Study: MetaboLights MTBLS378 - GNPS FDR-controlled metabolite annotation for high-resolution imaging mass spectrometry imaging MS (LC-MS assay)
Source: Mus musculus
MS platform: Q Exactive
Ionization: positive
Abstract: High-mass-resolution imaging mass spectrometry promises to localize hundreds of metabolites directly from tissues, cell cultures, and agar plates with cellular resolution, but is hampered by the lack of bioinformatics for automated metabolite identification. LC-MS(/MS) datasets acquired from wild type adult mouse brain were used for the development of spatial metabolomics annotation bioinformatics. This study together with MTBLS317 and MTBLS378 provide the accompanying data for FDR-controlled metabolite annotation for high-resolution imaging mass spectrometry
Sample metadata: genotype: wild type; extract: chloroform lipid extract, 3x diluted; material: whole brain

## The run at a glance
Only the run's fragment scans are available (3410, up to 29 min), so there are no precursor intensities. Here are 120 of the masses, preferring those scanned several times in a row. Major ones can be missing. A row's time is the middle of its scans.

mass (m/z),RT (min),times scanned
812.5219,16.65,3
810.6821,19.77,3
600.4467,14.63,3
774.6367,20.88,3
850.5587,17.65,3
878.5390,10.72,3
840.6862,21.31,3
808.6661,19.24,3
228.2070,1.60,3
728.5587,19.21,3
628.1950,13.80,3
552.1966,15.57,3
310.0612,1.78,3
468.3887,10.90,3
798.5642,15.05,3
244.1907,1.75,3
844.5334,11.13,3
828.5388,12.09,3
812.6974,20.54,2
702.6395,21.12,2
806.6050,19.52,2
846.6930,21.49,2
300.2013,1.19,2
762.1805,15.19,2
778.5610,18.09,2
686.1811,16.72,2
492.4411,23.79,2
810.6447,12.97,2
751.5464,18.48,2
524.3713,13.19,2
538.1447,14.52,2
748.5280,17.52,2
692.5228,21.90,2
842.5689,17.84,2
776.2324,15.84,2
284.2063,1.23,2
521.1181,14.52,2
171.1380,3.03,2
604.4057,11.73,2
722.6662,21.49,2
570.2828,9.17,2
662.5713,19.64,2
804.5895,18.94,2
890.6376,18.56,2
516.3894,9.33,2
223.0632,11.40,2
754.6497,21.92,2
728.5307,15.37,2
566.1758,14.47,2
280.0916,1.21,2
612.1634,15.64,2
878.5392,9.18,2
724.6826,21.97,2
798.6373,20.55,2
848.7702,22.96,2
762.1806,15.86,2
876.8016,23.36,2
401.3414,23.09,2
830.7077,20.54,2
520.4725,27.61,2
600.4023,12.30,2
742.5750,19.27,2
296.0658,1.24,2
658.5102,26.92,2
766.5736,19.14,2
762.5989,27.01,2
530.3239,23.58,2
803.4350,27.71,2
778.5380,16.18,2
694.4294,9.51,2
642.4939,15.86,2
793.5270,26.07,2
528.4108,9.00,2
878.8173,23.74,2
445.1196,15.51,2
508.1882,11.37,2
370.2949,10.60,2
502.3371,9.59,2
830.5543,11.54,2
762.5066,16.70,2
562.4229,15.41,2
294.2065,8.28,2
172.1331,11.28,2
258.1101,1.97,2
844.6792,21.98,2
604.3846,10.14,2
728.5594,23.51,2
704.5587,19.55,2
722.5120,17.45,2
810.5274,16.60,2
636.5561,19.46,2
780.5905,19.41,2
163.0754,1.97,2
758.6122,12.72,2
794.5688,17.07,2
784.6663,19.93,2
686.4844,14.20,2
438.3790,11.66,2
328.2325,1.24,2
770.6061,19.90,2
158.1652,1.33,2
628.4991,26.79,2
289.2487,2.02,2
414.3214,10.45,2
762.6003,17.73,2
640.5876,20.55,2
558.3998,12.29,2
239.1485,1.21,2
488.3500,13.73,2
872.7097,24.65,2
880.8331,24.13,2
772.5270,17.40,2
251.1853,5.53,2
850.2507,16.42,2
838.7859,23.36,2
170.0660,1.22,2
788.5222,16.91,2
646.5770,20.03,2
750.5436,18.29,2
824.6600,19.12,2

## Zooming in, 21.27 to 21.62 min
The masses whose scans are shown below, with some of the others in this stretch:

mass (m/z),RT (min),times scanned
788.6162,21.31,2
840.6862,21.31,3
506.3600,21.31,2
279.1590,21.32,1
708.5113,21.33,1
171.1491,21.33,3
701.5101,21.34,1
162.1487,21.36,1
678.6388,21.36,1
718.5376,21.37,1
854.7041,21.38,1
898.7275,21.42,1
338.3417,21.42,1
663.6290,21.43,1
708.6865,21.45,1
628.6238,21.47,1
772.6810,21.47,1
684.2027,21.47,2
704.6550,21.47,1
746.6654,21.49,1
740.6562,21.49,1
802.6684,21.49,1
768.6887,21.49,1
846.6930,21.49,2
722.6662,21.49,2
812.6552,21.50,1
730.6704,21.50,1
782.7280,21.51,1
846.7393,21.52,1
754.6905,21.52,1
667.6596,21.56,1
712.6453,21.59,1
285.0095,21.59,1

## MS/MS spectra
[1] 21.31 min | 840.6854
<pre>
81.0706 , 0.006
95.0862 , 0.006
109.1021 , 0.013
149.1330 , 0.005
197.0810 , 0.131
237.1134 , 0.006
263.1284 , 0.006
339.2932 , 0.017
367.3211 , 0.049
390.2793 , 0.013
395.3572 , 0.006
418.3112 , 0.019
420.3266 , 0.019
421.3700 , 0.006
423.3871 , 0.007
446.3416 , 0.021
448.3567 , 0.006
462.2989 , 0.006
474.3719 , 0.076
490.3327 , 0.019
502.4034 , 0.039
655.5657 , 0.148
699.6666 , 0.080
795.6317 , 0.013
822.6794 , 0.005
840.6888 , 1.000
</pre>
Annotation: Mass differences fit C2H8NO4P to 699.6666. Small ions: 109.1021 C8H13+. No formula scored well. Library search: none.

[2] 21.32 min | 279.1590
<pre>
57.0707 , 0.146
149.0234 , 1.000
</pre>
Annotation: Ion C16H23O4+, likely [M+H]+ of C16H22O4; structure open. Likely class: Benzene and substituted derivatives.
Annotated peaks:
  149.0234 = C8H5O3+
  57.0707 = C4H9+

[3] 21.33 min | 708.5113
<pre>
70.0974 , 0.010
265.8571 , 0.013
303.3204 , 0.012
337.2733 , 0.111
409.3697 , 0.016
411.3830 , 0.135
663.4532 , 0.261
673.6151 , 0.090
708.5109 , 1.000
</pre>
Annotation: Mass differences fit C2H7N to 663.4532. Ranked ion formulas (unconfirmed): C37H76NO7P2+, score 0.19. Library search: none.

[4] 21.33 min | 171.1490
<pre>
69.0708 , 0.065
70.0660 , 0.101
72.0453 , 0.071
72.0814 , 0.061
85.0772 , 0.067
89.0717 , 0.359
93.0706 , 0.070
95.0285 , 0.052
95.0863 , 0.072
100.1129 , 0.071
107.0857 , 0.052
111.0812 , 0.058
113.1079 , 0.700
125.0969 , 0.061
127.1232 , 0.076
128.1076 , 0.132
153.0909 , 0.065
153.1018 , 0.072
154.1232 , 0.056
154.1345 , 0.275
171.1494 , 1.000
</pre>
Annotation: Ion C9H19N2O+, likely [M+H]+ of C9H18N2O; structure open.
Annotated peaks:
  171.1494 = C9H19N2O+ (precursor)
  154.1232 = C9H16NO+ loss of NH3
  128.1076 = C7H14NO+ loss of C2H5N
  127.1232 = C7H15N2+ loss of C2H4O
  125.0969 = C8H13O+ loss of CH6N2
  113.1079 = C6H13N2+ loss of C3H6O
  111.0812 = C7H11O+ loss of C2H8N2
  107.0857 = C8H11+
  100.1129 = C6H14N+ loss of C3H5NO
  95.0863 = C7H11+ loss of C2H8N2O
  93.0706 = C7H9+
  89.0717 = C3H9N2O+ loss of C6H10
  85.0772 = C4H9N2+ loss of C5H10O
  72.0814 = C4H10N+ loss of C5H9NO
  72.0453 = C3H6NO+ loss of C6H13N
  70.0660 = C4H8N+
  69.0708 = C5H9+

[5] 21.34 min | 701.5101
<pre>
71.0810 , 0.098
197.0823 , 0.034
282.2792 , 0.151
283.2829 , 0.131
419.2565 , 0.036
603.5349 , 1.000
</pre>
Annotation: Best ion formula, uncertain: C39H74O8P+. This ion alone may not settle the call.
Annotated peaks:
  603.5349 = C39H71O4+ loss of H3PO4

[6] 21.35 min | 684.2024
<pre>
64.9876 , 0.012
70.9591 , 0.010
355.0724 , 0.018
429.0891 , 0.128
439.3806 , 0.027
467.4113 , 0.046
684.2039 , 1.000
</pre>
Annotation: Reads as siloxane background ion. A better scan would help confirm this.

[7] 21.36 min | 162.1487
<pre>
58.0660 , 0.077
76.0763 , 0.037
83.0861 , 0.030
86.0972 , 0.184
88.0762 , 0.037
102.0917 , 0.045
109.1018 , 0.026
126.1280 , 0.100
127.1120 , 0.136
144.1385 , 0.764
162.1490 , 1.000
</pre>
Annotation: The ion is C8H20NO2+.
Annotated peaks:
  162.1490 = C8H20NO2+ (precursor)
  144.1385 = C8H18NO+ loss of H2O
  127.1120 = C8H15O+ loss of H2O + NH3
  126.1280 = C8H16N+ loss of 2 H2O
  102.0917 = C5H12NO+ loss of C3H8O
  88.0762 = C4H10NO+ loss of C4H10O
  86.0972 = C5H12N+ loss of C3H8O2
  76.0763 = C3H10NO+ loss of C5H10O
  58.0660 = C3H8N+

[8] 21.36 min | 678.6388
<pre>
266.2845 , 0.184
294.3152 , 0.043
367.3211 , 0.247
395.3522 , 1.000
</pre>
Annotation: Best ion formula, uncertain: C43H84NO4+.
Annotated peaks:
  395.3522 = C25H47O3+
  367.3211 = C23H43O3+
  294.3152 = C20H40N+
  266.2845 = C18H36N+

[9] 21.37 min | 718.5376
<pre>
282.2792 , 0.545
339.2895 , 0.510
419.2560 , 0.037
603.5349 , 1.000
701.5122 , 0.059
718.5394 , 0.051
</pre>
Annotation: The ion is C39H77NO8P+. Likely class: Glycerophospholipids.
Annotated peaks:
  718.5394 = C39H77NO8P+ (precursor)
  701.5122 = C39H74O8P+ loss of NH3
  339.2895 = C21H39O3+
  282.2792 = C18H36NO+

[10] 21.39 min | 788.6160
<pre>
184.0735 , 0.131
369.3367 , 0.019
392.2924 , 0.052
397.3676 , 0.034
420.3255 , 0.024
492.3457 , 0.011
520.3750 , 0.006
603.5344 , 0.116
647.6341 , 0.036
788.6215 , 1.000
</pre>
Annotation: Fragments are those of a phosphatidylcholine. Mass fits PC 36:1, C44H86NO8P, as [M+H]+.
Annotated peaks:
  788.6215 = C44H87NO8P+ (precursor)
  647.6341 = C43H83O3+
  603.5344 = C39H71O4+
  520.3750 = C27H55NO6P+
  492.3457 = C25H51NO6P+
  397.3676 = C25H49O3+
  369.3367 = C23H45O3+
  184.0735 = C5H15NO4P+

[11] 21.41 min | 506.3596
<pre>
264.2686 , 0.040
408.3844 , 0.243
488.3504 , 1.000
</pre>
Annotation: Ion C26H53NO6P+, likely [M+H]+ of C26H52NO6P; structure open. Likely class: Sphingolipids.
Annotated peaks:
  488.3504 = C26H51NO5P+ loss of H2O
  408.3844 = C26H50NO2+ loss of H3PO4
  264.2686 = C18H34N+

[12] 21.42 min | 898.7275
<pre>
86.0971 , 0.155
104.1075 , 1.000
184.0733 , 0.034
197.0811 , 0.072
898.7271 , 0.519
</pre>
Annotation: Ion C52H101NO8P+, likely [M+H]+ of C52H100NO8P; structure open. Likely class: Glycerophospholipids.
Annotated peaks:
  898.7271 = C52H101NO8P+ (precursor)
  197.0811 = C10H13O4+
  104.1075 = C5H14NO+
  86.0971 = C5H12N+

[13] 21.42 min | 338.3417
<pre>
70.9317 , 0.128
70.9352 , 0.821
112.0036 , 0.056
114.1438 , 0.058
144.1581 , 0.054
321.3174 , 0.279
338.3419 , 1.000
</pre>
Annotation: Best ion formula, uncertain: C22H44NO+.

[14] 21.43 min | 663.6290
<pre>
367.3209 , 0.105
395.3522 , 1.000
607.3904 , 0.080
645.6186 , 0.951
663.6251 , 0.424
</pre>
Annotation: Best ion formula, uncertain: C43H83O4+. Likely class: Glycerolipids.
Annotated peaks:
  663.6251 = C43H83O4+ (precursor)
  645.6186 = C43H81O3+ loss of H2O
  395.3522 = C25H47O3+
  367.3209 = C23H43O3+

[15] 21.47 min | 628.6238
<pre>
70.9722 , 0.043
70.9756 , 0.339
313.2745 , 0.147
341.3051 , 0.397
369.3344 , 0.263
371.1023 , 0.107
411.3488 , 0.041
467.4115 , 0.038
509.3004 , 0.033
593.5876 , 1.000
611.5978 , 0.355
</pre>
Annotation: Ion C39H82NO4+, likely [M+NH4]+ of C39H78O4; structure open. Likely class: Glycerolipids. A better scan would help confirm this.
Annotated peaks:
  611.5978 = C39H79O4+ loss of NH3
  593.5876 = C39H77O3+ loss of H2O + NH3
  341.3051 = C21H41O3+
  313.2745 = C19H37O3+

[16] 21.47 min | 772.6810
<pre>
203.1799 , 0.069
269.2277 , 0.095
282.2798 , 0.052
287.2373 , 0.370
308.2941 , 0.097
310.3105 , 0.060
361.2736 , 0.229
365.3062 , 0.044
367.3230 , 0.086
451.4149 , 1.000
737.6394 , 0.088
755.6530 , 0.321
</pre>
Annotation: Ion C49H90NO5+, likely [M+NH4]+ of C49H86O5; structure open. Likely class: Glycerolipids.
Annotated peaks:
  755.6530 = C49H87O5+ loss of NH3
  737.6394 = C49H85O4+ loss of H2O + NH3
  451.4149 = C29H55O3+
  367.3230 = C23H43O3+
  365.3062 = C23H41O3+
  361.2736 = C23H37O3+
  310.3105 = C20H40NO+
  308.2941 = C20H38NO+
  287.2373 = C20H31O+
  282.2798 = C18H36NO+
  269.2277 = C20H29+
  203.1799 = C15H23+

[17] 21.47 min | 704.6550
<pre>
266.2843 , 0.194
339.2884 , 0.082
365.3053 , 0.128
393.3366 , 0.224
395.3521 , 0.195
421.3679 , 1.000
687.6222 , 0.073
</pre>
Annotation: Ion C45H86NO4+, likely [M+NH4]+ of C45H82O4; structure open. Likely class: Glycerolipids.
Annotated peaks:
  421.3679 = C27H49O3+
  395.3521 = C25H47O3+
  393.3366 = C25H45O3+
  365.3053 = C23H41O3+
  339.2884 = C21H39O3+
  266.2843 = C18H36N+

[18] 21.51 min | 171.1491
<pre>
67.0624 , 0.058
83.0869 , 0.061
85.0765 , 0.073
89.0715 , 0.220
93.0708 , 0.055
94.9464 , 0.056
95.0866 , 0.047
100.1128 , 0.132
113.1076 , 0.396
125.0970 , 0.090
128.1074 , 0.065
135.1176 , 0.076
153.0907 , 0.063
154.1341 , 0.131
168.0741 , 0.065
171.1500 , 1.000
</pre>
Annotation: Ion C9H19N2O+, likely [M+H]+ of C9H18N2O; structure open.
Annotated peaks:
  171.1500 = C9H19N2O+ (precursor)
  128.1074 = C7H14NO+ loss of C2H5N
  125.0970 = C8H13O+ loss of CH6N2
  113.1076 = C6H13N2+ loss of C3H6O
  100.1128 = C6H14N+ loss of C3H5NO
  95.0866 = C7H11+ loss of C2H8N2O
  93.0708 = C7H9+
  89.0715 = C3H9N2O+ loss of C6H10
  85.0765 = C4H9N2+ loss of C5H10O
  83.0869 = C6H11+ loss of C3H8N2O

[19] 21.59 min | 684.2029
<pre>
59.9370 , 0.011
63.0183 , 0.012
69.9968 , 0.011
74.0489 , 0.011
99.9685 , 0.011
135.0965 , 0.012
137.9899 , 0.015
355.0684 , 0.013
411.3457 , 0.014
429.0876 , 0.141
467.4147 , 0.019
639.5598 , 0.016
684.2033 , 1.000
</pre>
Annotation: Reads as siloxane background ion. A better scan would help confirm this.

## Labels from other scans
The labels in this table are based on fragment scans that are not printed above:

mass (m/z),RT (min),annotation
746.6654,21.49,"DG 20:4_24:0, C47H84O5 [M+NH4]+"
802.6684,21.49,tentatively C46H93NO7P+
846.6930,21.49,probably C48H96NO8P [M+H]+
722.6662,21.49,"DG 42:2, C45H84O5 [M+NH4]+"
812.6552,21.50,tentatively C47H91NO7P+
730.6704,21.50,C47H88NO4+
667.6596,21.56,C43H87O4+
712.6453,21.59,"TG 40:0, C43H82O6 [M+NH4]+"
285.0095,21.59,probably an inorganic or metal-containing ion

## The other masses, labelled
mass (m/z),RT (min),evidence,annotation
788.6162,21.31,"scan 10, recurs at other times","PC 36:1, C44H86NO8P [M+H]+ (perhaps background, or a peak's tail)"
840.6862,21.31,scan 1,no label
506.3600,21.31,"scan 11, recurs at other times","probably C26H52NO6P [M+H]+ (perhaps background, or a peak's tail)"
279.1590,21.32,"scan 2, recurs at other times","probably C16H22O4 [M+H]+ (perhaps background, or a peak's tail)"
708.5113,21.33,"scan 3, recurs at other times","no label (perhaps background, or a peak's tail)"
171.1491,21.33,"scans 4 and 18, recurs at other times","probably C9H18N2O [M+H]+ (perhaps background, or a peak's tail)"
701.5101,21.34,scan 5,tentatively C39H74O8P+
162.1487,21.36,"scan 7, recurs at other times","C8H20NO2+ (perhaps background, or a peak's tail)"
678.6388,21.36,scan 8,tentatively C43H84NO4+
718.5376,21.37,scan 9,C39H77NO8P+
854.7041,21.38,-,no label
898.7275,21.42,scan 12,probably C52H100NO8P [M+H]+
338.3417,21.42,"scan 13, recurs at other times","tentatively C22H44NO+ (perhaps background, or a peak's tail)"
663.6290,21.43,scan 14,tentatively C43H83O4+
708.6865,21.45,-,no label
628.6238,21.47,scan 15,probably C39H78O4 [M+NH4]+
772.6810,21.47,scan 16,probably C49H86O5 [M+NH4]+
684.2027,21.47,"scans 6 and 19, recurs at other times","probably a siloxane background ion (perhaps background, or a peak's tail)"
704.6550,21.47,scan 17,probably C45H82O4 [M+NH4]+
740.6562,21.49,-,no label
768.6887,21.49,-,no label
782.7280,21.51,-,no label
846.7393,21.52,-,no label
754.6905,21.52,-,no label